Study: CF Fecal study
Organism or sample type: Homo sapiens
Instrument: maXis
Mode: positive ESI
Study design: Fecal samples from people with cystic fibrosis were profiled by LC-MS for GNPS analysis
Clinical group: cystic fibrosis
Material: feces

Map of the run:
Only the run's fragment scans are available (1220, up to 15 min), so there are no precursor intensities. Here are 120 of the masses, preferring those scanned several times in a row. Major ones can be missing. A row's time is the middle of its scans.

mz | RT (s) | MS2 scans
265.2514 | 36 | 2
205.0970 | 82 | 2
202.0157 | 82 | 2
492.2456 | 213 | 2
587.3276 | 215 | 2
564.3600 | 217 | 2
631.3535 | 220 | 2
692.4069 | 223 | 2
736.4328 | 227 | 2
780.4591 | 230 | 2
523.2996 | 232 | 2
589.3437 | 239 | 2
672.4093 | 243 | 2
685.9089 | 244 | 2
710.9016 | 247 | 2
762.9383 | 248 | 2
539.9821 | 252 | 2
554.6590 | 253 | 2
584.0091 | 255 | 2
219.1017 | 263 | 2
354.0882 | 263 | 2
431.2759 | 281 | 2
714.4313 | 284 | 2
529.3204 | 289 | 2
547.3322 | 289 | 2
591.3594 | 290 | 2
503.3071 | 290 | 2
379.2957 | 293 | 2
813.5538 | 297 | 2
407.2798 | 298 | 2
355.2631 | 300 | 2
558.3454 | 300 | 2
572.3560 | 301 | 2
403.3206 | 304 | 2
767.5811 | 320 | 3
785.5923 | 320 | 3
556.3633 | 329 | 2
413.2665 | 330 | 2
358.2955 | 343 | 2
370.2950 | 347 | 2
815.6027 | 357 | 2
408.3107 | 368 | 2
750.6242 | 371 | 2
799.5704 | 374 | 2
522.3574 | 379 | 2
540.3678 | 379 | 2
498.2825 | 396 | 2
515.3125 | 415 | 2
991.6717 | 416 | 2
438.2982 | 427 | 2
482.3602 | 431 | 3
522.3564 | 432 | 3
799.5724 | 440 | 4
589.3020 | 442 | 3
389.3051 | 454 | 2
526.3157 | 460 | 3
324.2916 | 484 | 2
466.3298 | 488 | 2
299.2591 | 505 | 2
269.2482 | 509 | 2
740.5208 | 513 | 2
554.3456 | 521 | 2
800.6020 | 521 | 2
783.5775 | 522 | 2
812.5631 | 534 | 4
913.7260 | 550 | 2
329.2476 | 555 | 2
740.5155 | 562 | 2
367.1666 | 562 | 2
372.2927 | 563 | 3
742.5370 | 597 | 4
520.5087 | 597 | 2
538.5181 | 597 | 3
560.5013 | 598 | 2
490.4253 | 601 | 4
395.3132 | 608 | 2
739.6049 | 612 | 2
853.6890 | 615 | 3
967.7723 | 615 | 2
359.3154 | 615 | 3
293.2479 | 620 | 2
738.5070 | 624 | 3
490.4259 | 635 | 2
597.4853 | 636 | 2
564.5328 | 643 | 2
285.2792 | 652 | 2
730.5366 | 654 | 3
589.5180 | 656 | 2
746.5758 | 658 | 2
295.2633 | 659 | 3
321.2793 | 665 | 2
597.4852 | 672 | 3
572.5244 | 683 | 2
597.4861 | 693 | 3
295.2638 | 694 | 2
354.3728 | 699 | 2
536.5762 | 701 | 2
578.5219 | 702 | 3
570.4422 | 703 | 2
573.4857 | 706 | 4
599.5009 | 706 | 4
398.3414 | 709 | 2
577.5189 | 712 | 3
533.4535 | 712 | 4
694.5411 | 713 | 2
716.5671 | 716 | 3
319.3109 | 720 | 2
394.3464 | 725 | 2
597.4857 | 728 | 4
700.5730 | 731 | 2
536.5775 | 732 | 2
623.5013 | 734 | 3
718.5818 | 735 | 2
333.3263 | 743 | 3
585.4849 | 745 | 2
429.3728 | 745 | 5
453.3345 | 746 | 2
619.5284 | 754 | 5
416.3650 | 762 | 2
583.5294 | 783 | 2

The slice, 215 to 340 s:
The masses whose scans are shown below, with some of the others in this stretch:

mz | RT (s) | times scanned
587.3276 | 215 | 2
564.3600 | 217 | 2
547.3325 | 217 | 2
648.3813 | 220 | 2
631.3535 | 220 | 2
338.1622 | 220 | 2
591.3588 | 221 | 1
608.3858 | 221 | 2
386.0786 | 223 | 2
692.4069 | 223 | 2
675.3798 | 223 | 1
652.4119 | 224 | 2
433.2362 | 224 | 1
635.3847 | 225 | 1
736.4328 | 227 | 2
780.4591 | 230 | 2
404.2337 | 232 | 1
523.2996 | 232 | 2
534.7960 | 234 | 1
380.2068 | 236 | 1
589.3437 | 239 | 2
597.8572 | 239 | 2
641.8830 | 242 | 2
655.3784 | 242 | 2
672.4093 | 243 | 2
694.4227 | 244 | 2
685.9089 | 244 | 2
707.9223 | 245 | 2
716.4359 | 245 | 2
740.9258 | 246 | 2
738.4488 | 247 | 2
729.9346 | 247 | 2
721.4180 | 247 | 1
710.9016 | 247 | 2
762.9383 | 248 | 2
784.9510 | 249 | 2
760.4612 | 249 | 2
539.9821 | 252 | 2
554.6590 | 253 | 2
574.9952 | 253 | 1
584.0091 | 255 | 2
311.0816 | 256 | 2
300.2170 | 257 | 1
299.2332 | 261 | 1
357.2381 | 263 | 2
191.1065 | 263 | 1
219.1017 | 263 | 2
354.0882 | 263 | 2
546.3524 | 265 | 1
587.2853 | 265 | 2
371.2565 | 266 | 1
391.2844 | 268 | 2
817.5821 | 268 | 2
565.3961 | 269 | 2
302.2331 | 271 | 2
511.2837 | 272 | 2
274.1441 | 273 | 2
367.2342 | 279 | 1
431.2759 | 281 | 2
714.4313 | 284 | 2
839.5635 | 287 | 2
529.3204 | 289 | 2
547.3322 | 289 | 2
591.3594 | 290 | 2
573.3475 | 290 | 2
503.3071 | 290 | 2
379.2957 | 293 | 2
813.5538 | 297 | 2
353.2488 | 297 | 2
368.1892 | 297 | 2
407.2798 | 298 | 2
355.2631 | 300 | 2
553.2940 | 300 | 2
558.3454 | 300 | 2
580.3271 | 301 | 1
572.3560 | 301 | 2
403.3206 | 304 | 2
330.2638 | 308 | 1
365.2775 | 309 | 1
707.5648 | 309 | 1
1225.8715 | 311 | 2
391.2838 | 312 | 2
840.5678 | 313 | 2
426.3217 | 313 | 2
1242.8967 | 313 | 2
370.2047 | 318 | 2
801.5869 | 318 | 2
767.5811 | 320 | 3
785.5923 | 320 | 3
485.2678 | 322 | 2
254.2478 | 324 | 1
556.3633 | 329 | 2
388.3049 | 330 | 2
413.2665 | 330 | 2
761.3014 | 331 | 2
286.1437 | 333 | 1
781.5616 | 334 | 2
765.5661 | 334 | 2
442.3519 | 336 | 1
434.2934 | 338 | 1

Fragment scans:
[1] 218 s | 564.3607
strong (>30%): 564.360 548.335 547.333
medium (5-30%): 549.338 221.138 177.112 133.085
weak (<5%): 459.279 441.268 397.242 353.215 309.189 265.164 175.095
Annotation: Likely dodecaethylene glycol, OCCOCCOCCOCCOCCOCCOCCOCCOCCOCCOCCOCCO (C24H50O13, [M+NH4]+). Estimated probability 0.81. Class: Organooxygen compounds.
Peaks: 564.360: C24H54NO13+ precursor | 547.333: C24H51O13+ | 309.189: C14H29O7+ from *CCOCCOCCOCCOCCOCCOCCO | 221.138: C10H21O5+ from *CCOCCOCCOCCOCCO | 177.112: C8H17O4+ from *CCOCCOCCOCCO | 133.085: C6H13O3+ from *CCOCCOCCO
Possible structures for C24H50O13 [M+NH4]+ (probability): 0.81 dodecaethylene glycol, OCCOCCOCCOCCOCCOCCOCCOCCOCCOCCOCCOCCO | 0.19 something else

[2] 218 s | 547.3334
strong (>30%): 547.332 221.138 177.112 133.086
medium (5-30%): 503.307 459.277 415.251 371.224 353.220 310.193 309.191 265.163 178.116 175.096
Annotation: Appears at about the same time as scan 1, and together they fit one molecule, C24H50O13, as [M+NH4]+ there and [M+H]+ here. That would make the ion C24H51O13+.
Peaks: 547.332: C24H51O13+ precursor | 503.307: C22H47O12+ | 459.277: C20H43O11+ | 309.191: C14H29O7+ | 265.163: C12H25O6+ | 221.138: C10H21O5+ | 177.112: C8H17O4+ | 175.096: C8H15O4+ | 133.086: C6H13O3+

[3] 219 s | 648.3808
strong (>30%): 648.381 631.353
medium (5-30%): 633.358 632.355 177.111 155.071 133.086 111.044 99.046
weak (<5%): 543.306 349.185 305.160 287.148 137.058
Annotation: C28H58NO15+; most likely C28H54O15 as [M+NH4]+. No structure assigned. Estimated probability 0.92.
Peaks: 648.381: C28H58NO15+ precursor | 631.353: C28H55O15+ | 349.185: C16H29O8+ | 305.160: C14H25O7+ | 287.148: C14H23O6+ | 155.071: C8H11O3+ | 133.086: C6H13O3+ | 111.044: C6H7O2+
Possible structures for C28H54O15 [M+NH4]+ (probability): 0.08 OCCOCCOCCOCCOCCOCCOC1COC2C(OCCOCCOCCOCCOCCO)COC12 (in silico) | 0.05 O=C(O)CCCCC(=O)OCCOCCOCCOCCOCCOCCOCCOCCOCCOCCOCCO | 0.87 something else

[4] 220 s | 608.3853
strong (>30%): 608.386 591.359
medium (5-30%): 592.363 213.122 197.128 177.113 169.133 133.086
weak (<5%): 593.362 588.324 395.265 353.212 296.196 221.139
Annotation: Likely HO-PEG13-OH, OCCOCCOCCOCCOCCOCCOCCOCCOCCOCCOCCOCCOCCO (C26H54O14, [M+NH4]+). Estimated probability 0.71.
Peaks: 608.386: C26H58NO14+ precursor | 591.359: C26H55O14+ | 221.139: C10H21O5+ from *CCOCCOCCOCCOCCO | 133.086: C6H13O3+ from *CCOCCOCCO
Possible structures for C26H54O14 [M+NH4]+ (probability): 0.71 HO-PEG13-OH, OCCOCCOCCOCCOCCOCCOCCOCCOCCOCCOCCOCCOCCO | 0.29 something else

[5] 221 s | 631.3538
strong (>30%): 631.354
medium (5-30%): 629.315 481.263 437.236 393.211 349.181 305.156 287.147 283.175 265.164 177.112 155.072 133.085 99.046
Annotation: Comes out with scan 3, and together they fit one molecule, C28H54O15, as [M+NH4]+ there and [M+H]+ here. The ion is then C28H55O15+.

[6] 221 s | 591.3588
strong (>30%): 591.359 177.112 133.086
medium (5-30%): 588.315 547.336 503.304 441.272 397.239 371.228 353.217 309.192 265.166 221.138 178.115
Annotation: Comes out with scan 4, and the two masses fit one molecule, C26H54O14, as [M+NH4]+ there and [M+H]+ here. The ion is then C26H55O14+.
Peaks: 591.359: C26H55O14+ precursor | 503.304: C22H47O12+ | 441.272: C20H41O10+ | 371.228: C16H35O9+ | 353.217: C16H33O8+ | 309.192: C14H29O7+ | 265.166: C12H25O6+ | 221.138: C10H21O5+ | 177.112: C8H17O4+ | 133.086: C6H13O3+

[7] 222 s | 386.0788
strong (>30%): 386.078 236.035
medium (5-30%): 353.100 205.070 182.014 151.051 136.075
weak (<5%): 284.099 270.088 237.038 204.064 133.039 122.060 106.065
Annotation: C16H15F3N3O3S+; most likely C16H14F3N3O3S as [M+H]+. No structure assigned. Estimated probability 0.97. Class: Benzimidazoles.
Peaks: 386.078: C16H15F3N3O3S+ precursor | 353.100: C16H14F3N3O3+• | 136.075: C8H10NO+ | 133.039: C7H5N2O+ | 122.060: C7H8NO+ | 106.065: C7H8N+
Possible structures for C16H14F3N3O3S [M+H]+ (probability): 0.15 Cc1c(OCC(F)(F)F)ccnc1CS(=O)c1nc2ccc(O)cc2[nH]1 | 0.08 Cc1c(OCC(F)(F)F)ccnc1CSc1nc2c(O)cc(O)cc2[nH]1 (in silico) | 0.77 something else

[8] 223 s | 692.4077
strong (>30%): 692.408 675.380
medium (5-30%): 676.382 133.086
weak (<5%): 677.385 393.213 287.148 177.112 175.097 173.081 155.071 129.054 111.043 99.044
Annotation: C30H62NO16+; most likely C30H58O16 as [M+NH4]+. No structure assigned. Estimated probability 0.90.
Peaks: 692.408: C30H62NO16+ precursor | 675.380: C30H59O16+ | 287.148: C14H23O6+ | 177.112: C8H17O4+ | 175.097: C8H15O4+ | 173.081: C8H13O4+ | 155.071: C8H11O3+ | 133.086: C6H13O3+ | 129.054: C6H9O3+ | 99.044: C5H7O2+
Possible structures for C30H58O16 [M+NH4]+ (probability): 0.08 OCCOCCOCCOCCOCCOCCOC1COC2C(OCCOCCOCCOCCOCCOCCO)COC12 (in silico) | 0.04 O=C(O)CCCCC(=O)OCCOCCOCCOCCOCCOCCOCCOCCOCCOCCOCCOCCO | 0.03 O=C(CCCCC(=O)OCCOCCOCCOCCOCCOCCO)OCCOCCOCCOCCOCCOCCO (in silico) | 0.85 something else

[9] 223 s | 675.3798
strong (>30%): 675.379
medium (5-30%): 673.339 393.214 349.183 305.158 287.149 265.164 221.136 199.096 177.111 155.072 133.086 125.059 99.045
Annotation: Comes out with scan 8, and together they fit one molecule, C30H58O16, as [M+NH4]+ there and [M+H]+ here. That would make the ion C30H59O16+.
Peaks: 675.379: C30H59O16+ precursor | 393.214: C18H33O9+ | 305.158: C14H25O7+ | 287.149: C14H23O6+ | 265.164: C12H25O6+ | 199.096: C10H15O4+ | 177.111: C8H17O4+ | 133.086: C6H13O3+ | 125.059: C7H9O2+ | 99.045: C5H7O2+

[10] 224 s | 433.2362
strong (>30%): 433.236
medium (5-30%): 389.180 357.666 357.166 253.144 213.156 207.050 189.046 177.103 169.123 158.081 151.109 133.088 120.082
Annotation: Small ions: 169.123 C10H17O2+.

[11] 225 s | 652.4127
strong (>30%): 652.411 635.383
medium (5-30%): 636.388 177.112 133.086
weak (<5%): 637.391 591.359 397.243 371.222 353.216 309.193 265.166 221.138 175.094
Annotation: Likely HO-PEG14-OH, OCCOCCOCCOCCOCCOCCOCCOCCOCCOCCOCCOCCOCCOCCO (C28H58O15, [M+NH4]+). Estimated probability 0.80. Class: Organooxygen compounds.
Peaks: 652.411: C28H62NO15+ precursor | 635.383: C28H59O15+ | 591.359: C26H55O14+ from *OCCOCCOCCOCCOCCOCCOCCOCCOCCOCCOCCOCCOCCO | 353.216: C16H33O8+ from *CCOCCOCCOCCOCCOCCOCCOCCO | 309.193: C14H29O7+ from *CCOCCOCCOCCOCCOCCOCCO | 265.166: C12H25O6+ from *CCOCCOCCOCCOCCOCCO | 221.138: C10H21O5+ from *CCOCCOCCOCCOCCO | 177.112: C8H17O4+ from *CCOCCOCCOCCO | 133.086: C6H13O3+ from *CCOCCOCCO
Possible structures for C28H58O15 [M+NH4]+ (probability): 0.80 HO-PEG14-OH, OCCOCCOCCOCCOCCOCCOCCOCCOCCOCCOCCOCCOCCOCCO | 0.20 something else

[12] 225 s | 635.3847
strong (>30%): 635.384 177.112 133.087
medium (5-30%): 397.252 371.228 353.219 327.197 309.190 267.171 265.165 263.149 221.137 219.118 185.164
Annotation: Comes out with scan 11, and the two masses fit one molecule, C28H58O15, as [M+NH4]+ there and [M+H]+ here. Likely HO-PEG14-OH, OCCOCCOCCOCCOCCOCCOCCOCCOCCOCCOCCOCCOCCOCCO (C28H58O15, [M+H]+). Estimated probability 0.78. Class: Organooxygen compounds.
Peaks: 635.384: C28H59O15+ precursor | 371.228: C16H35O9+ from *OCCOCCOCCOCCOCCOCCOCCOCCO | 353.219: C16H33O8+ from *CCOCCOCCOCCOCCOCCOCCOCCO | 327.197: C21H27O3+ | 309.190: C14H29O7+ from *CCOCCOCCOCCOCCOCCOCCO | 265.165: C12H25O6+ from *CCOCCOCCOCCOCCOCCO | 263.149: C12H23O6+ | 219.118: C17H15+ | 177.112: C8H17O4+ from *CCOCCOCCOCCO | 133.087: C6H13O3+ from *CCOCCOCCO
Possible structures for C28H58O15 [M+H]+ (probability): 0.78 HO-PEG14-OH, OCCOCCOCCOCCOCCOCCOCCOCCOCCOCCOCCOCCOCCOCCO | 0.22 something else

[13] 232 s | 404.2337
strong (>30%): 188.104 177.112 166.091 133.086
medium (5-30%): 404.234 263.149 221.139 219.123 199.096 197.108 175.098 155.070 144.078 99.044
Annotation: Small ions: 133.086 C6H13O3+. Often a marker: 133.086 (polyethylene glycol unit); isomers are possible.

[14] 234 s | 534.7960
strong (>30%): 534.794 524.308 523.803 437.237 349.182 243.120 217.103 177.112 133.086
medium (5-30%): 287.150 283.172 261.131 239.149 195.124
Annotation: Small ions: 133.086 C6H13O3+. Often a marker: 133.086 (polyethylene glycol unit); isomers are possible.

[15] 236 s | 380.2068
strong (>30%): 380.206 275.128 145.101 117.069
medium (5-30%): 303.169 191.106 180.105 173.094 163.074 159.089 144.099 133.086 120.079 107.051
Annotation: Ion formula probably C20H30NO6+. Estimated probability 0.61.
Peaks: 380.206: C20H30NO6+ precursor | 275.128: C16H19O4+ | 191.106: C12H15O2+ | 145.101: C11H13+ | 133.086: C6H13O3+ | 117.069: C9H9+

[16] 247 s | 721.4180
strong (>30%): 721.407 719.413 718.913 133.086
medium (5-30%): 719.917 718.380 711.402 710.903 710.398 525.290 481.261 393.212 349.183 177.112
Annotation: Small ions: 133.086 C6H13O3+. Often a marker: 133.086 (polyethylene glycol unit); isomers are possible.

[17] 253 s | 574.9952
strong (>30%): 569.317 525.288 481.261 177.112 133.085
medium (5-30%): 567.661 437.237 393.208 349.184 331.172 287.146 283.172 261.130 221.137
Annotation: Not annotated.

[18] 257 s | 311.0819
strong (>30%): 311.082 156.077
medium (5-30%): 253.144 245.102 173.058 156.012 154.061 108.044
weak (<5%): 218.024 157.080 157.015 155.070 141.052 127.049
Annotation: Composition C12H15N4O4S+; not identified further. Estimated probability 1.00. Class: Benzene and substituted derivatives.
Peaks: 311.082: C12H15N4O4S+ precursor | 245.102: C12H13N4O2+ | 218.024: C6H8N3O4S+ | 173.058: C9H7N3O+• | 156.077: C6H10N3O2+ | 156.012: C6H6NO2S+ | 155.070: C8H11O3+ | 154.061: C6H8N3O2+ | 127.049: C5H7N2O2+ | 108.044: C6H6NO+

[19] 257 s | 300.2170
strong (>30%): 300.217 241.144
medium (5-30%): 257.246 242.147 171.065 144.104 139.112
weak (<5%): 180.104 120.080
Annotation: Composition C16H30NO4+; not identified further. Estimated probability 0.93. Class: Fatty Acyls.
Peaks: 300.217: C16H30NO4+ precursor | 241.144: C13H21O4+ | 171.065: C8H11O4+ | 139.112: C9H15O+

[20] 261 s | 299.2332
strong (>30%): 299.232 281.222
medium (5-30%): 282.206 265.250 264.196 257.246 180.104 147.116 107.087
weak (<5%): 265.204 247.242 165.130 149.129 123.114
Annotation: C16H31N2O3+; most likely C16H30N2O3 as [M+H]+. No structure assigned. Estimated probability 0.82.
Peaks: 299.232: C16H31N2O3+ precursor | 282.206: C16H28NO3+ | 281.222: C16H29N2O2+ | 265.204: C16H27NO2+• | 264.196: C16H26NO2+ | 149.129: C6H17N2O2+ | 147.116: C11H15+ | 107.087: C8H11+

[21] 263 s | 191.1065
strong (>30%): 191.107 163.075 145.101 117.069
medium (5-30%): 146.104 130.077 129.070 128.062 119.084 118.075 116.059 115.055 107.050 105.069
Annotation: Composition C12H15O2+; not identified further. Estimated probability 1.00.
Peaks: 191.107: C12H15O2+ precursor | 163.075: C10H11O2+ | 145.101: C11H13+ | 130.077: C10H10+• | 129.070: C10H9+ | 128.062: C10H8+• | 119.084: C9H11+ | 117.069: C9H9+ | 115.055: C9H7+

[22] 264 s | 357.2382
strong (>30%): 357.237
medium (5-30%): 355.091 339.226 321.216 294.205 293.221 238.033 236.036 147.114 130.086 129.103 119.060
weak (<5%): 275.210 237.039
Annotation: C18H33N2O5+; most likely C18H32N2O5 as [M+H]+. No structure assigned. Estimated probability 0.92.
Peaks: 357.237: C18H33N2O5+ precursor | 339.226: C18H31N2O4+ | 321.216: C18H29N2O3+ | 294.205: C17H28NO3+ | 293.221: C17H29N2O2+ | 275.210: C17H27N2O+ | 130.086: C6H12NO2+ | 129.103: C6H13N2O+ | 119.060: C7H7N2+

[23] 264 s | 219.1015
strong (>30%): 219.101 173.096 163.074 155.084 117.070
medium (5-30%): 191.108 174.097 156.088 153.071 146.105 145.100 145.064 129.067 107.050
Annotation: Ibuprofen carboxy acid, C13H16O4, [M+H-H2O]+, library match (level 2). SMILES CC(Cc1ccc(C(C)C(=O)O)cc1)C(=O)O. Class: Phenylpropanoic acids.
Peaks: 219.101: C13H15O3+ precursor | 173.096: C12H13O+ | 153.071: C12H9+ | 145.100: C11H13+ | 145.064: C10H9O+ | 117.070: C9H9+

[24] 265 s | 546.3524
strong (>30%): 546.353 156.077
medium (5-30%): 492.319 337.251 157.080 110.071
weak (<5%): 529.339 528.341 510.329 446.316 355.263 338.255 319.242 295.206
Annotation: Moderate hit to His-CA, CC(CCC(=O)NC(Cc1c[nH]cn1)C(=O)O)C1CCC2C3C(O)CC4CC(O)CCC4(C)C3CC(O)C12C; C30H47N3O6 as [M+H]+. The formula is firmer than the structure.
Peaks: 546.353: C30H48N3O6+ precursor | 528.341: C30H46N3O5+ | 510.329: C30H44N3O4+ | 446.316: C29H40N3O+ | 355.263: C24H35O2+ | 319.242: C24H31+ | 295.206: C21H27O+ | 156.077: C6H10N3O2+ | 110.071: C5H8N3+

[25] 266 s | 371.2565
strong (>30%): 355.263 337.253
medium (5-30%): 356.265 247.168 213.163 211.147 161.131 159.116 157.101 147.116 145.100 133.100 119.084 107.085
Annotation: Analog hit: 6a,12a-Dihydroxylithocholic acid | CC(CCC(=O)O)C1CCC2C3CC(O)C4CC(O)CCC4(C)C3CC(O)C12C | [M+H-2H2O]+ | delta -2.0157 | -H2. 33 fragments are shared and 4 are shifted. That gives C24H35O3+. The link is tentative.
Peaks: 247.168: C16H23O2+ | 213.163: C16H21+ | 211.147: C16H19+ | 161.131: C12H17+ | 159.116: C12H15+ | 157.101: C12H13+ | 147.116: C11H15+ | 145.100: C11H13+ | 133.100: C10H13+ | 107.085: C8H11+

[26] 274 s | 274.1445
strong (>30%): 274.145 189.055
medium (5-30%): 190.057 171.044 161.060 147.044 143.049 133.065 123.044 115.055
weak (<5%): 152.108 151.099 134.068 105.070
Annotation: Composition C16H20NO3+; not identified further. Estimated probability 1.00.
Peaks: 274.145: C16H20NO3+ precursor | 189.055: C11H9O3+ | 171.044: C11H7O2+ | 161.060: C10H9O2+ | 152.108: C9H14NO+ | 147.044: C9H7O2+ | 143.049: C10H7O+ | 133.065: C9H9O+ | 123.044: C7H7O2+ | 115.055: C9H7+ | 105.070: C8H9+

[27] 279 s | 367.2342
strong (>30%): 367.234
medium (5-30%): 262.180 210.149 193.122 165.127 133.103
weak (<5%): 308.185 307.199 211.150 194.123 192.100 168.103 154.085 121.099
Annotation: Ion formula probably C18H31N4O4+. This spectrum alone may not be enough to confirm it. Estimated probability 0.57.
Peaks: 367.234: C18H31N4O4+ precursor | 308.185: C17H26NO4+ | 262.180: C16H24NO2+ | 210.149: C12H20NO2+ | 193.122: C12H17O2+ | 192.100: C9H12N4O+• | 165.127: C11H17O+ | 154.085: C8H12NO2+

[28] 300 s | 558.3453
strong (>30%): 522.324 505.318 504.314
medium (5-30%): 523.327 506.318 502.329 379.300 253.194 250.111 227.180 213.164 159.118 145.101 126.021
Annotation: [M+H]+ of C29H51NO7S; a weak lead is CC(CCCC(C)C1CCC2C3C(O)CC4CC(O)CCC4(C)C3CC(O)C12C)C(=O)NCCS(=O)(=O)O or something close to it. Estimated probability 0.52. Class: Steroids and steroid derivatives.
Peaks: 522.324: C29H48NO5S+ | 504.314: C29H46NO4S+ | 379.300: C27H39O+ | 253.194: C19H25+ | 250.111: C10H20NO4S+ | 227.180: C17H23+ | 213.164: C16H21+ | 145.101: C11H13+ | 126.021: C2H8NO3S+
Possible structures for C29H51NO7S [M+H]+ (probability): 0.41 CC(CCCC(C)C1CCC2C3C(O)CC4CC(O)CCC4(C)C3CC(O)C12C)C(=O)NCCS(=O)(=O)O | 0.06 CC(CCCC(C)C1CCC2C3C(O)CC4CC(O)CC(O)C4(C)C3CCC12C)C(=O)NCCS(=O)(=O)O | 0.53 something else

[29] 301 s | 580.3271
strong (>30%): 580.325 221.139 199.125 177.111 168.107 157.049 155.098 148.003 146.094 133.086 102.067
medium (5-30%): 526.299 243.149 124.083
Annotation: Comes out with scan 28, and together they fit one molecule, C29H51NO7S, as [M+H]+ there and [M+Na]+ here. So this ion is probably C29H51NNaO7S+.
Peaks: 580.325: C29H51NNaO7S+ precursor | 157.049: C7H9O4+ | 146.094: C8H13NNa+
Possible structures for C29H51NO7S [M+Na]+ (probability): 0.07 CC(CCCC(C)C1CCC2C3C(O)CC4CC(O)CCC4(C)C3CC(O)C12C)C(=O)NCCS(=O)(=O)O | 0.07 CC(CCCC(C)C1CCC2C3C(O)CC4CC(O)CC(O)C4(C)C3CCC12C)C(=O)NCCS(=O)(=O)O | 0.03 COC1CC2CCC(C(O)CC3CC(O)CCC32C)C2CCC(C(C)CCC(=O)NCCS(=O)(=O)O)C12C | 0.83 something else

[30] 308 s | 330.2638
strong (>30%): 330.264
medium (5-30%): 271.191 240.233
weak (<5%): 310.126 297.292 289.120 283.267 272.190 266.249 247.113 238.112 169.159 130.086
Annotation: Composition C18H36NO4+; not identified further. Estimated probability 0.93.
Peaks: 330.264: C18H36NO4+ precursor | 271.191: C15H27O4+ | 266.249: C17H32NO+ | 240.233: C15H30NO+ | 169.159: C11H21O+ | 130.086: C6H12NO2+
Possible structures (probability): 0.10 O-4,8-dimethylnonanoyl-(R)-carnitine, CC(C)CCCC(C)CCC(=O)OC(CC(=O)[O-])C[N+](C)(C)C as [M+H]+ | 0.05 O-4,8-dimethylnonanoyl-(R)-carnitine, CC(C)CCCC(C)CCC(=O)OC(CC(=O)O)C[N+](C)(C)C as [M]+ | 0.85 something else

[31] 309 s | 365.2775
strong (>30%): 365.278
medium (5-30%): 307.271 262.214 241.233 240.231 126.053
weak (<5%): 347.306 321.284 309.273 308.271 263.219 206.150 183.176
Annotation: [M+Na]+ of C19H38N2O3; probably Lauramidopropyl betaine, CCCCCCCCCCCC(=O)NCCC[N+](C)(C)CC(=O)[O-] or a near isomer. Estimated probability 0.89. Class: Carboxylic acids and derivatives.
Peaks: 365.278: C19H38N2NaO3+ precursor | 307.271: C17H36N2NaO+ | 262.214: C15H29NNaO+ | 240.231: C15H30NO+ | 206.150: C11H21NNaO+ | 126.053: C4H9NNaO2+

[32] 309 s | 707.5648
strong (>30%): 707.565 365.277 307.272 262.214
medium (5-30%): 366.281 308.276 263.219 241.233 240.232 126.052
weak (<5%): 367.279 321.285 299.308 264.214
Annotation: Comes out with scan 31, and together they fit one molecule, C19H38N2O3, as [M+Na]+ there and [2M+Na]+ here. That would make the ion C38H76N4NaO6+.
Peaks: 707.565: C38H76N4NaO6+ precursor | 240.232: C15H30NO+ | 126.052: C4H9NNaO2+

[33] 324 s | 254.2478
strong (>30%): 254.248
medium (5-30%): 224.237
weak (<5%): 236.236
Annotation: Composition C16H32NO+; not identified further. A better scan would help confirm this. Estimated probability 0.97.
Peaks: 254.248: C16H32NO+ precursor | 236.236: C16H30N+ | 224.237: C15H30N+
Possible structures for C16H31NO [M+H]+ (probability): 0.09 CCCCCCCCCC1OCN2CCCCC12 | 0.91 something else

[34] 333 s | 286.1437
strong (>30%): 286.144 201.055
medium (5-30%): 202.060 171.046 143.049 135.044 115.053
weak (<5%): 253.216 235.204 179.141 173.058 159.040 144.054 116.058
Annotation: Composition C17H20NO3+; not identified further. Estimated probability 0.98. Class: Benzodioxoles. A better scan would help confirm this.
Peaks: 286.144: C17H20NO3+ precursor | 201.055: C12H9O3+ | 143.049: C10H7O+ | 135.044: C8H7O2+ | 115.053: C9H7+

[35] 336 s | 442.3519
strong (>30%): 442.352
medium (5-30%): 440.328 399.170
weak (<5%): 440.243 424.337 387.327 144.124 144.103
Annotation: Ion formula probably C25H48NO5+.

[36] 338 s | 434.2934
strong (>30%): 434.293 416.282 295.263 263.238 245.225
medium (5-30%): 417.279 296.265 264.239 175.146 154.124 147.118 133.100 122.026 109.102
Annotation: Precursor loses H2O to 416.282. Small ions: 109.102 C8H13+.

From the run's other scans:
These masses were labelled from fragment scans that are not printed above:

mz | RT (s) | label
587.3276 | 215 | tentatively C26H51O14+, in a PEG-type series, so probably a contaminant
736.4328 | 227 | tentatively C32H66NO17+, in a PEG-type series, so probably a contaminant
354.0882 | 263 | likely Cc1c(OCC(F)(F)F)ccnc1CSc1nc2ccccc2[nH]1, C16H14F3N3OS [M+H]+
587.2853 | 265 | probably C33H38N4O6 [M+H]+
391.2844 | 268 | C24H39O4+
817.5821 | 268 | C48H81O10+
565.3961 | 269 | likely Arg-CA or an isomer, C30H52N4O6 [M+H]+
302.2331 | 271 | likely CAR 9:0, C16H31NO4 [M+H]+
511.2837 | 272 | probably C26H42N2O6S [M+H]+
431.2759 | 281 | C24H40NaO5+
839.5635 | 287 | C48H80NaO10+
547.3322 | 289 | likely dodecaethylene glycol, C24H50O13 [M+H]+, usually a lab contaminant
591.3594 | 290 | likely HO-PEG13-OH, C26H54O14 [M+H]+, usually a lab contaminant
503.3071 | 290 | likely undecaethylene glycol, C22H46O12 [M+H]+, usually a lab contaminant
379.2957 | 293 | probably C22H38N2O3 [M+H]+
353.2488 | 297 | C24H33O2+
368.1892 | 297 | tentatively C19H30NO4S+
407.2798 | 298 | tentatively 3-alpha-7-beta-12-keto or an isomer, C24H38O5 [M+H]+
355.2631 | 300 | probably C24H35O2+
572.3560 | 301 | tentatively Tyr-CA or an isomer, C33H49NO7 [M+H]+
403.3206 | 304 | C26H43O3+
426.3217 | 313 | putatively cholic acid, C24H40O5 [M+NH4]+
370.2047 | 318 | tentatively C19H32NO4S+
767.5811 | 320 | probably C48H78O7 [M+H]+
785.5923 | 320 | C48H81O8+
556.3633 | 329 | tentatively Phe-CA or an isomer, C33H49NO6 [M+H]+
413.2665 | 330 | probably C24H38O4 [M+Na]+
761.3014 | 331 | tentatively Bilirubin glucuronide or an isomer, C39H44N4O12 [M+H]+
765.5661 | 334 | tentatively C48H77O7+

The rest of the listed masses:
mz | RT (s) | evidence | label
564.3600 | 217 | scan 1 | likely dodecaethylene glycol, C24H50O13 [M+NH4]+, usually a lab contaminant
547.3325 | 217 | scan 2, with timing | probably [M+H]+ of the molecule that gives 564.3600 (likely dodecaethylene glycol), usually a lab contaminant
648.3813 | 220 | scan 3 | probably C28H54O15 [M+NH4]+, in a PEG-type series, so probably a contaminant
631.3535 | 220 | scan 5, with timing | probably [M+H]+ of the molecule that gives 648.3813 (C28H54O15), in a PEG-type series, so probably a contaminant
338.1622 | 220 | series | probably a PEG-type polymer or detergent, in a series with steps of C2H4O
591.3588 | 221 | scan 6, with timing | probably [M+H]+ of the molecule that gives 608.3858 (likely HO-PEG13-OH), usually a lab contaminant
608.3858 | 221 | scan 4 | likely HO-PEG13-OH, C26H54O14 [M+NH4]+, usually a lab contaminant
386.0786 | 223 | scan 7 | probably C16H14F3N3O3S [M+H]+
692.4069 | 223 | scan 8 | probably C30H58O16 [M+NH4]+, in a PEG-type series, so probably a contaminant
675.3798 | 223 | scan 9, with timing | probably [M+H]+ of the molecule that gives 692.4069 (C30H58O16), in a PEG-type series, so probably a contaminant
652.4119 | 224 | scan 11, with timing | probably [M+NH4]+ of the molecule that gives 635.3847 (likely HO-PEG14-OH), usually a lab contaminant
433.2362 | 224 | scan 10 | no label
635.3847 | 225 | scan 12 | likely HO-PEG14-OH, C28H58O15 [M+H]+, usually a lab contaminant
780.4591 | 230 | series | probably a PEG-type polymer or detergent, in a series with steps of C2H4O
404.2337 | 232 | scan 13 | no label
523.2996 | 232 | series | probably a PEG-type polymer or detergent, in a series with steps of C2H4O
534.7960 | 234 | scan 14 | no label
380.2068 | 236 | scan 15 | tentatively C20H30NO6+
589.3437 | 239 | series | probably a PEG-type polymer or detergent, in a series with steps of C2H4O
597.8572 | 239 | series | probably a PEG-type polymer or detergent, in a series with steps of C2H4O
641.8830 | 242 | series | probably a PEG-type polymer or detergent, in a series with steps of C2H4O
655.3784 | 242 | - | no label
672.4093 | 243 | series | probably a PEG-type polymer or detergent, in a series with steps of C2H4O
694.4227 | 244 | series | probably a PEG-type polymer or detergent, in a series with steps of C2H4O
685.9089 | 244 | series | probably a PEG-type polymer or detergent, in a series with steps of C2H4O
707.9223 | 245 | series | probably a PEG-type polymer or detergent, in a series with steps of C2H4O
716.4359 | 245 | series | probably a PEG-type polymer or detergent, in a series with steps of C2H4O
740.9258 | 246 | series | probably a PEG-type polymer or detergent, in a series with steps of C2H4O
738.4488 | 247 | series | probably a PEG-type polymer or detergent, in a series with steps of C2H4O
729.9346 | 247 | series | probably a PEG-type polymer or detergent, in a series with steps of C2H4O
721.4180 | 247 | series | probably a PEG-type polymer or detergent, in a series with steps of C2H4O
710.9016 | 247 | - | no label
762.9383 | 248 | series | probably a PEG-type polymer or detergent, in a series with steps of C2H4O
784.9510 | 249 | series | probably a PEG-type polymer or detergent, in a series with steps of C2H4O
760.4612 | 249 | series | probably a PEG-type polymer or detergent, in a series with steps of C2H4O
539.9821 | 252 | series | probably a PEG-type polymer or detergent, in a series with steps of C2H4O
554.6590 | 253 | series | probably a PEG-type polymer or detergent, in a series with steps of C2H4O
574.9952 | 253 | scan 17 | no label
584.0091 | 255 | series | probably a PEG-type polymer or detergent, in a series with steps of C2H4O
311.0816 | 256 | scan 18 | C12H15N4O4S+
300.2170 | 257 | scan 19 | C16H30NO4+
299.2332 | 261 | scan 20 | probably C16H30N2O3 [M+H]+
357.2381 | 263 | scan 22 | probably C18H32N2O5 [M+H]+
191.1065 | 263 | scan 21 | C12H15O2+
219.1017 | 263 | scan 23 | putatively Ibuprofen carboxy acid, C13H16O4 [M+H-H2O]+
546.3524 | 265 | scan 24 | tentatively His-CA or an isomer, C30H47N3O6 [M+H]+
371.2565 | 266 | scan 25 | C24H35O3+
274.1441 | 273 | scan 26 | C16H20NO3+
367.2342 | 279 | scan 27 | tentatively C18H31N4O4+
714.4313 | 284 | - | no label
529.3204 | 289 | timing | probably [M+H-H2O]+ of the molecule that gives 547.3322 (likely dodecaethylene glycol), usually a lab contaminant
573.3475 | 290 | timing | probably [M+H-H2O]+ of the molecule that gives 591.3594 (likely HO-PEG13-OH), usually a lab contaminant
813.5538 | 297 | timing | probably [2M+H]+ of the molecule that gives 407.2798 (tentatively 3-alpha-7-beta-12-keto or an isomer)
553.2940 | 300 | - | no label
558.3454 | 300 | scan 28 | tentatively CC(CCCC(C)C1CCC2C3C(O)CC4CC(O)CCC4(C)C3CC(O)C12C)C(=O)NCCS(=O)(=O)O or an isomer, C29H51NO7S [M+H]+
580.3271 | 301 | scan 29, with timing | probably [M+Na]+ of the molecule that gives 558.3454 (C29H51NO7S)
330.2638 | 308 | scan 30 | C18H36NO4+
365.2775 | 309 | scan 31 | likely Lauramidopropyl betaine or an isomer, C19H38N2O3 [M+Na]+, usually a lab contaminant
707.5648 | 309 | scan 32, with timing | probably [2M+Na]+ of the molecule that gives 365.2775 (likely Lauramidopropyl betaine or an isomer), usually a lab contaminant
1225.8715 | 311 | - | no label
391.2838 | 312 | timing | probably [M+H-H2O]+ of the molecule that gives 426.3217 (putatively cholic acid)
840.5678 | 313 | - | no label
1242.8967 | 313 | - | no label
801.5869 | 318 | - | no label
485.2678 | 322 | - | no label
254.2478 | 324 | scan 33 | probably C16H32NO+
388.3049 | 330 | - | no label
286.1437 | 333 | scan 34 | probably C17H20NO3+
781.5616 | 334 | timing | probably [2M+H]+ of the molecule that gives 413.2665 (C24H38O4)
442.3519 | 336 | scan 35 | tentatively C25H48NO5+
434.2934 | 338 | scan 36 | no label

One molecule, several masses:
- At 217 s, 2 masses probably come from one molecule, likely dodecaethylene glycol (C24H50O13), usually a lab contaminant: 564.3600 [M+NH4]+ and 547.3325 [M+H]+.
- At 220 s, 2 masses probably come from one molecule, C28H54O15, in a PEG-type series, so probably a contaminant: 648.3813 [M+NH4]+ and 631.3535 [M+H]+.
- At 221 s, 2 masses probably come from one molecule, likely HO-PEG13-OH (C26H54O14), usually a lab contaminant: 608.3858 [M+NH4]+ and 591.3588 [M+H]+.
- At 223 s, 2 masses probably come from one molecule, C30H58O16, in a PEG-type series, so probably a contaminant: 692.4069 [M+NH4]+ and 675.3798 [M+H]+.
- At 225 s, 2 masses probably come from one molecule, likely HO-PEG14-OH (C28H58O15), usually a lab contaminant: 635.3847 [M+H]+ and 652.4119 [M+NH4]+.
- At 289 s, 2 masses probably come from one molecule, likely dodecaethylene glycol (C24H50O13), usually a lab contaminant: 547.3322 [M+H]+ and 529.3204 [M+H-H2O]+.
- At 290 s, 2 masses probably come from one molecule, likely HO-PEG13-OH (C26H54O14), usually a lab contaminant: 591.3594 [M+H]+ and 573.3475 [M+H-H2O]+.
- At 298 s, 2 masses probably come from one molecule, tentatively 3-alpha-7-beta-12-keto or an isomer (C24H38O5): 407.2798 [M+H]+ and 813.5538 [2M+H]+.
- At 300 s, 2 masses probably come from one molecule, tentatively CC(CCCC(C)C1CCC2C3C(O)CC4CC(O)CCC4(C)C3CC(O)C12C)C(=O)NCCS(=O)(=O)O or an isomer (C29H51NO7S): 558.3454 [M+H]+ and 580.3271 [M+Na]+.
- At 309 s, 2 masses probably come from one molecule, likely Lauramidopropyl betaine or an isomer (C19H38N2O3), usually a lab contaminant: 365.2775 [M+Na]+ and 707.5648 [2M+Na]+.
- At 313 s, 2 masses probably come from one molecule, putatively cholic acid (C24H40O5): 426.3217 [M+NH4]+ and 391.2838 [M+H-H2O]+.
- At 330 s, 2 masses probably come from one molecule, C24H38O4: 413.2665 [M+Na]+ and 781.5616 [2M+H]+.